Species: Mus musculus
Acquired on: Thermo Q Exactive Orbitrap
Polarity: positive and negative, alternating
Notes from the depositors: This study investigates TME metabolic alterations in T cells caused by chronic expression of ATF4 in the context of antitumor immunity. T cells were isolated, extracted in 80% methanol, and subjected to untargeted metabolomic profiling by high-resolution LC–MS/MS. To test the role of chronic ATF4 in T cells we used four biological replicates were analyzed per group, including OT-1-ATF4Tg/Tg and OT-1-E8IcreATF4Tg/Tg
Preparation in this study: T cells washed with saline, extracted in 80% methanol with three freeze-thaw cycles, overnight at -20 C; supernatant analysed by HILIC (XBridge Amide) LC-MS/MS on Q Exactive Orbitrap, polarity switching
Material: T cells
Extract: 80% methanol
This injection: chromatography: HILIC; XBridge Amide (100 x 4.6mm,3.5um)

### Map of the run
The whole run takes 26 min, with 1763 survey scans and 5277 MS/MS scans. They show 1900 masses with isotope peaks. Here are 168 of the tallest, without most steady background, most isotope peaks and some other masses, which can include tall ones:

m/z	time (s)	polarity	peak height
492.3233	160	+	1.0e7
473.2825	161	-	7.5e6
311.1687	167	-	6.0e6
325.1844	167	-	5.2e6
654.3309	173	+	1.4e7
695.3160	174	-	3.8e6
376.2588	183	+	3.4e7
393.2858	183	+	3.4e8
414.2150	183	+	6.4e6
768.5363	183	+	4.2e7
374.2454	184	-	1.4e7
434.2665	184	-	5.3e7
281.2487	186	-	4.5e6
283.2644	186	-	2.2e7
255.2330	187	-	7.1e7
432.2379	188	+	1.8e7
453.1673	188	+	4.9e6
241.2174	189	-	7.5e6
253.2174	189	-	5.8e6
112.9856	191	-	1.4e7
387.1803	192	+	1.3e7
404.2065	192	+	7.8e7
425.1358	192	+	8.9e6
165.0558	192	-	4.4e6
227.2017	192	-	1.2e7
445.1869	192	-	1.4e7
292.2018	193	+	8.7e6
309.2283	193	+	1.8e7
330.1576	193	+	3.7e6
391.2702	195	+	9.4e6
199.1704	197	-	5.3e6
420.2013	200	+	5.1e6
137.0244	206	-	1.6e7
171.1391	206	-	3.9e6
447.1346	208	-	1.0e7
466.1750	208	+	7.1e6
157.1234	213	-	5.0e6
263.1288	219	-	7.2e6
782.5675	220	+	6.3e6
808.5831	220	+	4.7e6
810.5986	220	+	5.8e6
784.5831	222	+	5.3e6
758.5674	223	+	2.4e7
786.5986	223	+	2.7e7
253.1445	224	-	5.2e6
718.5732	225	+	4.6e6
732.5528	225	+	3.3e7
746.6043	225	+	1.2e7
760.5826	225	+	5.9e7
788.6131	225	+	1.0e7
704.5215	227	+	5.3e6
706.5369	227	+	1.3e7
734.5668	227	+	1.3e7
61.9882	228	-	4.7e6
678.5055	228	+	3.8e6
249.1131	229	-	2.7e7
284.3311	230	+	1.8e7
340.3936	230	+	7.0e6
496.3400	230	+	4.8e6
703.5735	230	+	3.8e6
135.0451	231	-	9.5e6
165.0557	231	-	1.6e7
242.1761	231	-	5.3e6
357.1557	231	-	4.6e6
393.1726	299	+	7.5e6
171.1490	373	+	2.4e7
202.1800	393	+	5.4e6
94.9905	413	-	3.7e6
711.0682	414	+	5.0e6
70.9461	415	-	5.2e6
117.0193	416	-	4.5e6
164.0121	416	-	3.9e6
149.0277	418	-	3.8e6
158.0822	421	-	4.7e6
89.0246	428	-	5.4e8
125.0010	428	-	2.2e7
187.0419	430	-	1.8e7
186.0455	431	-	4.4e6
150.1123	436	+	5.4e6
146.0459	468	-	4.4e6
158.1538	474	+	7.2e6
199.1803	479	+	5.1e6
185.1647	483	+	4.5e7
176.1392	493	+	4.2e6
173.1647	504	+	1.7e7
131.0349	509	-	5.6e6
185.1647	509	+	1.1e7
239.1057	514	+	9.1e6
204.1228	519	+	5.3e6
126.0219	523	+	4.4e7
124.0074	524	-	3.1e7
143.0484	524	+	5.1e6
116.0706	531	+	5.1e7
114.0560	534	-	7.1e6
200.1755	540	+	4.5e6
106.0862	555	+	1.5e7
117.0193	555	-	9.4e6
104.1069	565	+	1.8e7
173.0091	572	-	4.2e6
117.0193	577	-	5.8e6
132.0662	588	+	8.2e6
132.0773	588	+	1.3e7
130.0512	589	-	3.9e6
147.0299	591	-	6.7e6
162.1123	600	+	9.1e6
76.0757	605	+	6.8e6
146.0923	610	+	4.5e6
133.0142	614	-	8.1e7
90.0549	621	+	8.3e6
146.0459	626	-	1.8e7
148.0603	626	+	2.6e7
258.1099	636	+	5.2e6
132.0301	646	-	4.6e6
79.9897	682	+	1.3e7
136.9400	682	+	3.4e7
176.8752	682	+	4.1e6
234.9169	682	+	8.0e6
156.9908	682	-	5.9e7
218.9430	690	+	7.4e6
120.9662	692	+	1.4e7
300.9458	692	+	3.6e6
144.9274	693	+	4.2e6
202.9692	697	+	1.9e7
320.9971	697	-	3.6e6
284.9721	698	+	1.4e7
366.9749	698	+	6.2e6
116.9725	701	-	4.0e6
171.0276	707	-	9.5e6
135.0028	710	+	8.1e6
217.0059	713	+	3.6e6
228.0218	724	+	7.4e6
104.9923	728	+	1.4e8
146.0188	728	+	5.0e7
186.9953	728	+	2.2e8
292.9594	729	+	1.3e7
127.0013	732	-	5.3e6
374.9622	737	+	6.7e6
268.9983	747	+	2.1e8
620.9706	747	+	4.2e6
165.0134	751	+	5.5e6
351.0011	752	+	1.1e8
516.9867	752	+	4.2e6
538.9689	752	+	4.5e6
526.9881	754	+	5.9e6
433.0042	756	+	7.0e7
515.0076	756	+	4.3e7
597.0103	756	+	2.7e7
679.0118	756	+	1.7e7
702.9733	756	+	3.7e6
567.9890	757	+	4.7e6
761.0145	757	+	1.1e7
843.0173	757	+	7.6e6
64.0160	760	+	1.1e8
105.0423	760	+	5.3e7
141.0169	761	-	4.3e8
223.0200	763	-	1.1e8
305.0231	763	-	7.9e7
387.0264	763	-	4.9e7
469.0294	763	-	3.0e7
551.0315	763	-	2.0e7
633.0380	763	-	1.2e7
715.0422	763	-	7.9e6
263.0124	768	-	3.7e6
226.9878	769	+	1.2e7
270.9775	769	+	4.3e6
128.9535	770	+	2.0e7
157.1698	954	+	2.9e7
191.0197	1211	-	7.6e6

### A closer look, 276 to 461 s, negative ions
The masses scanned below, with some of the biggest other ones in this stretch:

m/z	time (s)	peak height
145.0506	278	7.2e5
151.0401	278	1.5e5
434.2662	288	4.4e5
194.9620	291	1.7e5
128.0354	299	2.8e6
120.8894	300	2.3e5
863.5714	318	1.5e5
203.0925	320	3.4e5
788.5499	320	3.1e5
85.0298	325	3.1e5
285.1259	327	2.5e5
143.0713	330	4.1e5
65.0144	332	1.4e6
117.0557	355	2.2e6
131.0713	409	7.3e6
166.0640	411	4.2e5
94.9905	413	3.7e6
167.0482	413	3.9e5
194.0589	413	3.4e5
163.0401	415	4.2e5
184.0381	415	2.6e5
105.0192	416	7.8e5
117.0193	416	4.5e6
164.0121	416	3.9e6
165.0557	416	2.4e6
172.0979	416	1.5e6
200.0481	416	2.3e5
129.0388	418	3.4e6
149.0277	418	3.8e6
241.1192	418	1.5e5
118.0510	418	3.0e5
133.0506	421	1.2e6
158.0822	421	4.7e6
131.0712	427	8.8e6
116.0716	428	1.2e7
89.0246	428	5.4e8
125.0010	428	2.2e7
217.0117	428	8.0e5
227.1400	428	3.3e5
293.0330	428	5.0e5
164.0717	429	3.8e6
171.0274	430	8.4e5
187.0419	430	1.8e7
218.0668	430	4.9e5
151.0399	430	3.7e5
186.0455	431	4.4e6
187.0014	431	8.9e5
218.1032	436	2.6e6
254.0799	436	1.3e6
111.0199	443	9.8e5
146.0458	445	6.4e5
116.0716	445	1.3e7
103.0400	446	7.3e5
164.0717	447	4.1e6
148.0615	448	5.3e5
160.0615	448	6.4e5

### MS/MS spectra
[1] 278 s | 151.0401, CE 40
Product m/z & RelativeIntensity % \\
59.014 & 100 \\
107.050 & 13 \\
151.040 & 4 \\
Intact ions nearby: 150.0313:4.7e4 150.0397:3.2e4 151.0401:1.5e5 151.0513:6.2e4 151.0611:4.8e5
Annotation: Ion C8H7O3-, likely [M-H]- of C8H8O3; structure open. The spectrum may be mixed.
Peaks: m/z 151.040 precursor; m/z 107.050 C7H7O- (loss of CO2); m/z 59.014 C2H3O2- (loss of C6H4O)
Chance of each structure for C8H8O3 [M-H]-: 17% Mandelic acid, O=C(O)C(O)c1ccccc1; 5% Resorcinol monoacetate, CC(=O)Oc1cccc(O)c1; 3% 2-oxo-3,3a,6,6a-tetrahydrocyclopenta[b]furan-4-carbaldehyde, O=CC1=CCC2OC(=O)CC12; 3% 2-(7-oxabicyclo[4.1.0]hepta-2,4-dien-1-yl)acetic acid, O=C(O)CC12C=CC=CC1O2; 72% none of these

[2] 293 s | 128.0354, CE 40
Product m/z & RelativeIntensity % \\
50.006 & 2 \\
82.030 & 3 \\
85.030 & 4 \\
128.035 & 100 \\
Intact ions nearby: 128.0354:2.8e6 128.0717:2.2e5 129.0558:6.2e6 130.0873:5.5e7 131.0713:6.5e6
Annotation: Ion formula C5H6NO3-; adduct and structure open.
Peaks: m/z 128.035 precursor; m/z 85.030 C4H5O2- (loss of HNCO); m/z 82.030 C4H4NO- (loss of CH2O2)

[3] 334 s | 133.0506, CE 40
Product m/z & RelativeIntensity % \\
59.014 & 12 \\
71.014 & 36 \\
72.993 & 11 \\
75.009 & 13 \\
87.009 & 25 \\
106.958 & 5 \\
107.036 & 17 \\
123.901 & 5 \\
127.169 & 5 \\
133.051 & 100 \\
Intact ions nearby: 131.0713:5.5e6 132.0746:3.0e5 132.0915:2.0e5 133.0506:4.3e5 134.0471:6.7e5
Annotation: Ion formula C5H9O4-; adduct and structure open.
Peaks: m/z 133.051 precursor; m/z 87.009 C3H3O3- (loss of C2H6O); m/z 75.009 C2H3O3- (loss of C3H6O); m/z 72.993 C2HO3- (loss of C3H8O); m/z 71.014 C3H3O2- (loss of C2H6O2); m/z 59.014 C2H3O2- (loss of C3H6O2)

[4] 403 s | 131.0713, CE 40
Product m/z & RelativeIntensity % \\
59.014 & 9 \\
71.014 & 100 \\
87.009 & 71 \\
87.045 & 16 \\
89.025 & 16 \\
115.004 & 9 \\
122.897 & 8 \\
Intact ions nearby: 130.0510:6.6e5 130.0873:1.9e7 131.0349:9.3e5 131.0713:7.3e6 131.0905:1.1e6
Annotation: Ion C6H11O3-, likely [M-H]- of C6H12O3; structure open.
Peaks: m/z 89.025 C3H5O3- (loss of C3H6); m/z 87.045 C4H7O2- (loss of C2H4O); m/z 87.009 C3H3O3- (loss of C3H8); m/z 71.014 C3H3O2- (loss of C3H8O); m/z 59.014 C2H3O2- (loss of C4H8O)
Chance of each structure for C6H12O3 [M-H]-: 18% CCOC(=O)CC(C)O; 6% 1-hydroxy-3-propoxyacetone, CCCOCC(=O)CO; 5% Isopropyl lactate, CC(C)OC(=O)C(C)O; 71% none of these

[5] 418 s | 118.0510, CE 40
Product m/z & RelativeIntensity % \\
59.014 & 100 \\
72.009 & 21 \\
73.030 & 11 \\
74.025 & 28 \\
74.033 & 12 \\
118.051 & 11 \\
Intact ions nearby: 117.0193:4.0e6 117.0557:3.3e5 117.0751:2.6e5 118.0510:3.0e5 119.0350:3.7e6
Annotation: Ion C4H8NO3-, likely [M-H]- of C4H9NO3; structure open.
Peaks: m/z 118.051 precursor; m/z 74.025 C2H4NO2- (loss of C2H4O); m/z 73.030 C3H5O2- (loss of CH3NO); m/z 72.009 C2H2NO2- (loss of C2H6O); m/z 59.014 C2H3O2- (loss of C2H5NO)
Chance of each structure for C4H9NO3 [M-H]-: 36% .gamma.-Amino-.beta.-hydroxybutyric acid, NCC(O)CC(=O)O; 11% threonine, CC(O)C(N)C(=O)O; 5% N-ethoxy-N-hydroxyacetamide, CCON(O)C(C)=O; 3% N-hydroxy-N-(2-hydroxyethyl)acetamide, CC(=O)N(O)CCO; 45% none of these

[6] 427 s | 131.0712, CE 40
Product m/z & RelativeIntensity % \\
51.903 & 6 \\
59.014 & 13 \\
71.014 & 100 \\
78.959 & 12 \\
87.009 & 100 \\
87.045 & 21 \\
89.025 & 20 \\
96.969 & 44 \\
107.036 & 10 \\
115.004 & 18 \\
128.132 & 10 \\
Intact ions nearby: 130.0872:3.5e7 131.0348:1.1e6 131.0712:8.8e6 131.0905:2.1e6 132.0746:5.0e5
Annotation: Ion C6H11O3-, likely [M-H]- of C6H12O3; structure open.
Peaks: m/z 89.025 C3H5O3- (loss of C3H6); m/z 87.045 C4H7O2- (loss of C2H4O); m/z 87.009 C3H3O3- (loss of C3H8); m/z 71.014 C3H3O2- (loss of C3H8O); m/z 59.014 C2H3O2- (loss of C4H8O)
Chance of each structure for C6H12O3 [M-H]-: 17% CCOC(=O)CC(C)O; 6% 1-hydroxy-3-propoxyacetone, CCCOCC(=O)CO; 5% Isopropyl lactate, CC(C)OC(=O)C(C)O; 72% none of these

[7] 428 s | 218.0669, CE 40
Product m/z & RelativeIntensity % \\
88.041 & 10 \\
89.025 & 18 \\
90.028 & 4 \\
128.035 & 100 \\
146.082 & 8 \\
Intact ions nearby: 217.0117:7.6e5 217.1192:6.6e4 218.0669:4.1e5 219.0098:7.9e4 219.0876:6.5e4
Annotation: Ion formula C8H12NO6-; adduct and structure open.
Peaks: m/z 146.082 C6H12NO3- (loss of C2O3); m/z 128.035 C5H6NO3- (loss of C3H6O3); m/z 89.025 C3H5O3-; m/z 88.041 C3H6NO2-

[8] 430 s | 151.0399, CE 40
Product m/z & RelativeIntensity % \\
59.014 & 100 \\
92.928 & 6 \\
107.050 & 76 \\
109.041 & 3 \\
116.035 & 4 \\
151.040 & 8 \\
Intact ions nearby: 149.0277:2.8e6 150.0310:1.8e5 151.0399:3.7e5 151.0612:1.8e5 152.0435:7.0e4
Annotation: Ion C8H7O3-, likely [M-H]- of C8H8O3; structure open.
Peaks: m/z 151.040 precursor; m/z 107.050 C7H7O- (loss of CO2); m/z 59.014 C2H3O2- (loss of C6H4O)
Chance of each structure for C8H8O3 [M-H]-: 17% Mandelic acid, O=C(O)C(O)c1ccccc1; 5% Resorcinol monoacetate, CC(=O)Oc1cccc(O)c1; 3% 2-oxo-3,3a,6,6a-tetrahydrocyclopenta[b]furan-4-carbaldehyde, O=CC1=CCC2OC(=O)CC12; 3% 2-(7-oxabicyclo[4.1.0]hepta-2,4-dien-1-yl)acetic acid, O=C(O)CC12C=CC=CC1O2; 72% none of these

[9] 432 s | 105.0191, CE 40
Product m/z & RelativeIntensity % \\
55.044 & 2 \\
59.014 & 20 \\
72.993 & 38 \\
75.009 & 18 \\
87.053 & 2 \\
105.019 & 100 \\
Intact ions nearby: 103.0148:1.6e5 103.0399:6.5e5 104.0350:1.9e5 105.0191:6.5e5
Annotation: Ion formula C3H5O4-; adduct and structure open.
Peaks: m/z 105.019 precursor; m/z 75.009 C2H3O3- (loss of CH2O); m/z 72.993 C2HO3- (loss of CH4O); m/z 59.014 C2H3O2- (loss of CH2O2)

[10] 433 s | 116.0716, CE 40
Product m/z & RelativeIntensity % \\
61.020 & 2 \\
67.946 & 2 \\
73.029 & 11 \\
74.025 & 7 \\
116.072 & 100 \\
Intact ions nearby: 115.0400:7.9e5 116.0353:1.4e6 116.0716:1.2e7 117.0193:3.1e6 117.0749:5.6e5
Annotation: Ion formula C5H10NO2-; adduct and structure open.
Peaks: m/z 116.072 precursor; m/z 74.025 C2H4NO2- (loss of C3H6); m/z 73.029 C3H5O2- (loss of C2H5N)

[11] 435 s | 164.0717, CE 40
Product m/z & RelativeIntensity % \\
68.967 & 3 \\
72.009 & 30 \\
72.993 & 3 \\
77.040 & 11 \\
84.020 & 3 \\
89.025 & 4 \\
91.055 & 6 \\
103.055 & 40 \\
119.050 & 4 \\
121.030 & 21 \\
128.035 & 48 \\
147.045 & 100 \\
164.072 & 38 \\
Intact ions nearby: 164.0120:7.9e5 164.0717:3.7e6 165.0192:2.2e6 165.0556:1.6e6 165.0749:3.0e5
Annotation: [M-H]- of C9H11NO2: Phenylalanine, NC(Cc1ccccc1)C(=O)O.
Peaks: m/z 164.072 precursor; m/z 147.045 C9H7O2- (loss of NH3); m/z 121.030 C7H5O2- (loss of C2H5N); m/z 119.050 C8H7O- (loss of CH3NO); m/z 103.055 C8H7- (loss of CH3NO2); m/z 91.055 C7H7- (loss of C2H3NO2); m/z 77.040 C6H5- (loss of C3H5NO2); m/z 72.009 C2H2NO2- (loss of C7H8)
Chance of each structure for C9H11NO2 [M-H]-: 93% Phenylalanine, NC(Cc1ccccc1)C(=O)O; 7% none of these

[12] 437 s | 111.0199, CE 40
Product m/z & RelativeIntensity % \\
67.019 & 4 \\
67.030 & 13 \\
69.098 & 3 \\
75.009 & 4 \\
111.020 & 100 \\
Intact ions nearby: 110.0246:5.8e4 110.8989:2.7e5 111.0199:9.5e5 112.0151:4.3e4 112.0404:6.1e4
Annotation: Ion formula C4H3N2O2-; adduct and structure open.
Peaks: m/z 111.020 precursor; m/z 67.030 C3H3N2- (loss of CO2)

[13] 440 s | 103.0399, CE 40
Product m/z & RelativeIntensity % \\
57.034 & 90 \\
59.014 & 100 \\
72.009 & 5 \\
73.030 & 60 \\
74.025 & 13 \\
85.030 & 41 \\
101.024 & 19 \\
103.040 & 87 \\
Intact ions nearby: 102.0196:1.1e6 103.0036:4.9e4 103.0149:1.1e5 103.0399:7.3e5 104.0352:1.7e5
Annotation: Ion formula C4H7O3-; adduct and structure open.
Peaks: m/z 103.040 precursor; m/z 85.030 C4H5O2- (loss of H2O); m/z 73.030 C3H5O2- (loss of CH2O); m/z 59.014 C2H3O2- (loss of C2H4O); m/z 57.034 C3H5O- (loss of CH2O2)

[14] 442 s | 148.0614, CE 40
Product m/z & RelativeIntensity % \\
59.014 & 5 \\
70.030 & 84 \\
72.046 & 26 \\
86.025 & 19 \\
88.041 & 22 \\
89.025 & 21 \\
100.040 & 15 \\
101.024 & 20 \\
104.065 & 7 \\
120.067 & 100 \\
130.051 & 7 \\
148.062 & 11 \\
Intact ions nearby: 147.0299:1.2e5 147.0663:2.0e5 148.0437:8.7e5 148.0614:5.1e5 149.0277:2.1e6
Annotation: Ion formula C5H10NO4-; adduct and structure open.
Peaks: m/z 148.062 precursor; m/z 130.051 C5H8NO3- (loss of H2O); m/z 120.067 C4H10NO3- (loss of CO); m/z 101.024 C4H5O3- (loss of CH5NO); m/z 100.040 C4H6NO2- (loss of CH4O2); m/z 89.025 C3H5O3- (loss of C2H5NO); m/z 88.041 C3H6NO2- (loss of C2H4O2); m/z 86.025 C3H4NO2- (loss of C2H6O2); m/z 72.046 C3H6NO- (loss of C2H4O3); m/z 70.030 C3H4NO- (loss of C2H6O3); m/z 59.014 C2H3O2- (loss of C3H7NO2)

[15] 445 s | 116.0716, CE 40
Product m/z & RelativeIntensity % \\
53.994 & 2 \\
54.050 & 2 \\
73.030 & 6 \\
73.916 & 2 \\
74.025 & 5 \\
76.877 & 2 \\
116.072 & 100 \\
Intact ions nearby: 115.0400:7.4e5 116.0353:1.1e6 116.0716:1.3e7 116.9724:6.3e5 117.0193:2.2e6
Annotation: Ion formula C5H10NO2-; adduct and structure open.
Peaks: m/z 116.072 precursor; m/z 74.025 C2H4NO2- (loss of C3H6); m/z 73.030 C3H5O2- (loss of C2H5N)

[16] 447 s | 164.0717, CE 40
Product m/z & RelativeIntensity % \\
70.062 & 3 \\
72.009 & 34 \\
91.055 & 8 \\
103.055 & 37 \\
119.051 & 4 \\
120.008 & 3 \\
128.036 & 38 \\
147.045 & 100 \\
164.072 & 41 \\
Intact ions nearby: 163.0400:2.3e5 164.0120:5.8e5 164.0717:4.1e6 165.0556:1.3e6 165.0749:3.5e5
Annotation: [M-H]- of C9H11NO2: Phenylalanine, NC(Cc1ccccc1)C(=O)O.
Peaks: m/z 164.072 precursor; m/z 147.045 C9H7O2- (loss of NH3); m/z 119.051 C8H7O- (loss of CH3NO); m/z 103.055 C8H7- (loss of CH3NO2); m/z 91.055 C7H7- (loss of C2H3NO2); m/z 72.009 C2H2NO2- (loss of C7H8)
Chance of each structure for C9H11NO2 [M-H]-: 95% Phenylalanine, NC(Cc1ccccc1)C(=O)O; 5% none of these

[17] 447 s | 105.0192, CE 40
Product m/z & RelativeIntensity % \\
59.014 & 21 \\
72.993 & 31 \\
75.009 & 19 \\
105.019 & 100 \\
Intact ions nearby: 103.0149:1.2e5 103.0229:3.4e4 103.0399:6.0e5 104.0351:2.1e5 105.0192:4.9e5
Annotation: Ion formula C3H5O4-; adduct and structure open.
Peaks: m/z 105.019 precursor; m/z 75.009 C2H3O3- (loss of CH2O); m/z 72.993 C2HO3- (loss of CH4O); m/z 59.014 C2H3O2- (loss of CH2O2)

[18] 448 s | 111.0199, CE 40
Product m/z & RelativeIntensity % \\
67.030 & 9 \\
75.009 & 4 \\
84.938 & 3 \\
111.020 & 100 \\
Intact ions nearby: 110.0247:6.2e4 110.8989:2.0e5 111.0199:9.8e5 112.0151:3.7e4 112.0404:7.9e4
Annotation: Ion formula C4H3N2O2-; adduct and structure open.
Peaks: m/z 111.020 precursor; m/z 67.030 C3H3N2- (loss of CO2)

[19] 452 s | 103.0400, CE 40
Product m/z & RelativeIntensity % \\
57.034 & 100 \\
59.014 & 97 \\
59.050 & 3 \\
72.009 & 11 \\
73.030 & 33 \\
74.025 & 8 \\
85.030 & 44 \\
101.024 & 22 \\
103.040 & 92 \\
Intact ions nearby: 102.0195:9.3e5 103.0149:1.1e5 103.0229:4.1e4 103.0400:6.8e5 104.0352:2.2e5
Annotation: Ion formula C4H7O3-; adduct and structure open.
Peaks: m/z 103.040 precursor; m/z 85.030 C4H5O2- (loss of H2O); m/z 73.030 C3H5O2- (loss of CH2O); m/z 59.014 C2H3O2- (loss of C2H4O); m/z 57.034 C3H5O- (loss of CH2O2)

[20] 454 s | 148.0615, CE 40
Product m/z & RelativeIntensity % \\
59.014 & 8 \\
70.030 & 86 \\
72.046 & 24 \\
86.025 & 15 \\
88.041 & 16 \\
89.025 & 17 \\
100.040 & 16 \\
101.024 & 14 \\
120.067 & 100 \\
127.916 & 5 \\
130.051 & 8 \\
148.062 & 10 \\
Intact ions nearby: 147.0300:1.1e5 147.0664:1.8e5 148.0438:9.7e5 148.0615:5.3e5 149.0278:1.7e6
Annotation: Ion formula C5H10NO4-; adduct and structure open.
Peaks: m/z 148.062 precursor; m/z 130.051 C5H8NO3- (loss of H2O); m/z 120.067 C4H10NO3- (loss of CO); m/z 101.024 C4H5O3- (loss of CH5NO); m/z 100.040 C4H6NO2- (loss of CH4O2); m/z 89.025 C3H5O3- (loss of C2H5NO); m/z 88.041 C3H6NO2- (loss of C2H4O2); m/z 86.025 C3H4NO2- (loss of C2H6O2); m/z 72.046 C3H6NO- (loss of C2H4O3); m/z 70.030 C3H4NO- (loss of C2H6O3); m/z 59.014 C2H3O2- (loss of C3H7NO2)

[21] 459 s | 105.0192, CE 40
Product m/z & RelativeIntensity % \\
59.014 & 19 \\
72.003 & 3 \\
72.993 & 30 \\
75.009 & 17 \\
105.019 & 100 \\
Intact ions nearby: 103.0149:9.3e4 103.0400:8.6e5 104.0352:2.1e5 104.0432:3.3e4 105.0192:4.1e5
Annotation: Ion formula C3H5O4-; adduct and structure open.
Peaks: m/z 105.019 precursor; m/z 75.009 C2H3O3- (loss of CH2O); m/z 72.993 C2HO3- (loss of CH4O); m/z 59.014 C2H3O2- (loss of CH2O2)

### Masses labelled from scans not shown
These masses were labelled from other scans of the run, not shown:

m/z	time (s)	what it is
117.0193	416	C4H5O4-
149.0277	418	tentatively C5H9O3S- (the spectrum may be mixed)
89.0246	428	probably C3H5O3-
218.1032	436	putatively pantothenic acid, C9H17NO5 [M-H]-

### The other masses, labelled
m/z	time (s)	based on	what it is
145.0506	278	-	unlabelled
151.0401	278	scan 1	probably C8H8O3 [M-H]- (the spectrum may be mixed)
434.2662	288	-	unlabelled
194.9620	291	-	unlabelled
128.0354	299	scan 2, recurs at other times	C5H6NO3- (perhaps background, or a peak's tail)
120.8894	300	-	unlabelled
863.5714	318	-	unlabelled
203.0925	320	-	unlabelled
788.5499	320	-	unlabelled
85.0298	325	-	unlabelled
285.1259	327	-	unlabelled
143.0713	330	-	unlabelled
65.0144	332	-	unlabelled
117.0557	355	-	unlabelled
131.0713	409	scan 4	probably C6H12O3 [M-H]-
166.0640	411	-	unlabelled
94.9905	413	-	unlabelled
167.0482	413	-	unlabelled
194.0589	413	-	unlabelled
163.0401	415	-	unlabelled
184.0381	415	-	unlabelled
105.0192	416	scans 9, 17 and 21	C3H5O4-
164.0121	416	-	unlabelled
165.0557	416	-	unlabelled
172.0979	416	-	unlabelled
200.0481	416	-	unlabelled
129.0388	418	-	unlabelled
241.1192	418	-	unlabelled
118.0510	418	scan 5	probably C4H9NO3 [M-H]-
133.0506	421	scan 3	C5H9O4-
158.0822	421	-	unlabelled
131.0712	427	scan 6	probably C6H12O3 [M-H]-
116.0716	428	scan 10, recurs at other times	C5H10NO2- (perhaps background, or a peak's tail)
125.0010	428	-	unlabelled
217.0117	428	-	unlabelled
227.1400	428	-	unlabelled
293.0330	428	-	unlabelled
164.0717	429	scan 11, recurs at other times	Phenylalanine, C9H11NO2 [M-H]- (perhaps background, or a peak's tail)
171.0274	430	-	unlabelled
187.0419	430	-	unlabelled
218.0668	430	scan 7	C8H12NO6-
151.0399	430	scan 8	probably C8H8O3 [M-H]-
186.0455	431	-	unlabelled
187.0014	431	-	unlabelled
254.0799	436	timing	probably [M+Cl]- of the molecule that gives 218.1032 (putatively pantothenic acid)
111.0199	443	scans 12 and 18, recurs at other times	C4H3N2O2- (perhaps background, or a peak's tail)
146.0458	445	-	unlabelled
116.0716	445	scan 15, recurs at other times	C5H10NO2- (perhaps background, or a peak's tail)
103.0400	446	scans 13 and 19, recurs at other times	C4H7O3- (perhaps background, or a peak's tail)
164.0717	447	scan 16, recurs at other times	Phenylalanine, C9H11NO2 [M-H]- (perhaps background, or a peak's tail)
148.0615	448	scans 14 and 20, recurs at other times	C5H10NO4- (perhaps background, or a peak's tail)
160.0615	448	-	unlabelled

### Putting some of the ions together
- At 436 s, 2 masses probably come from one molecule, putatively pantothenic acid (C9H17NO5): 218.1032 [M-H]- and 254.0799 [M+Cl]-.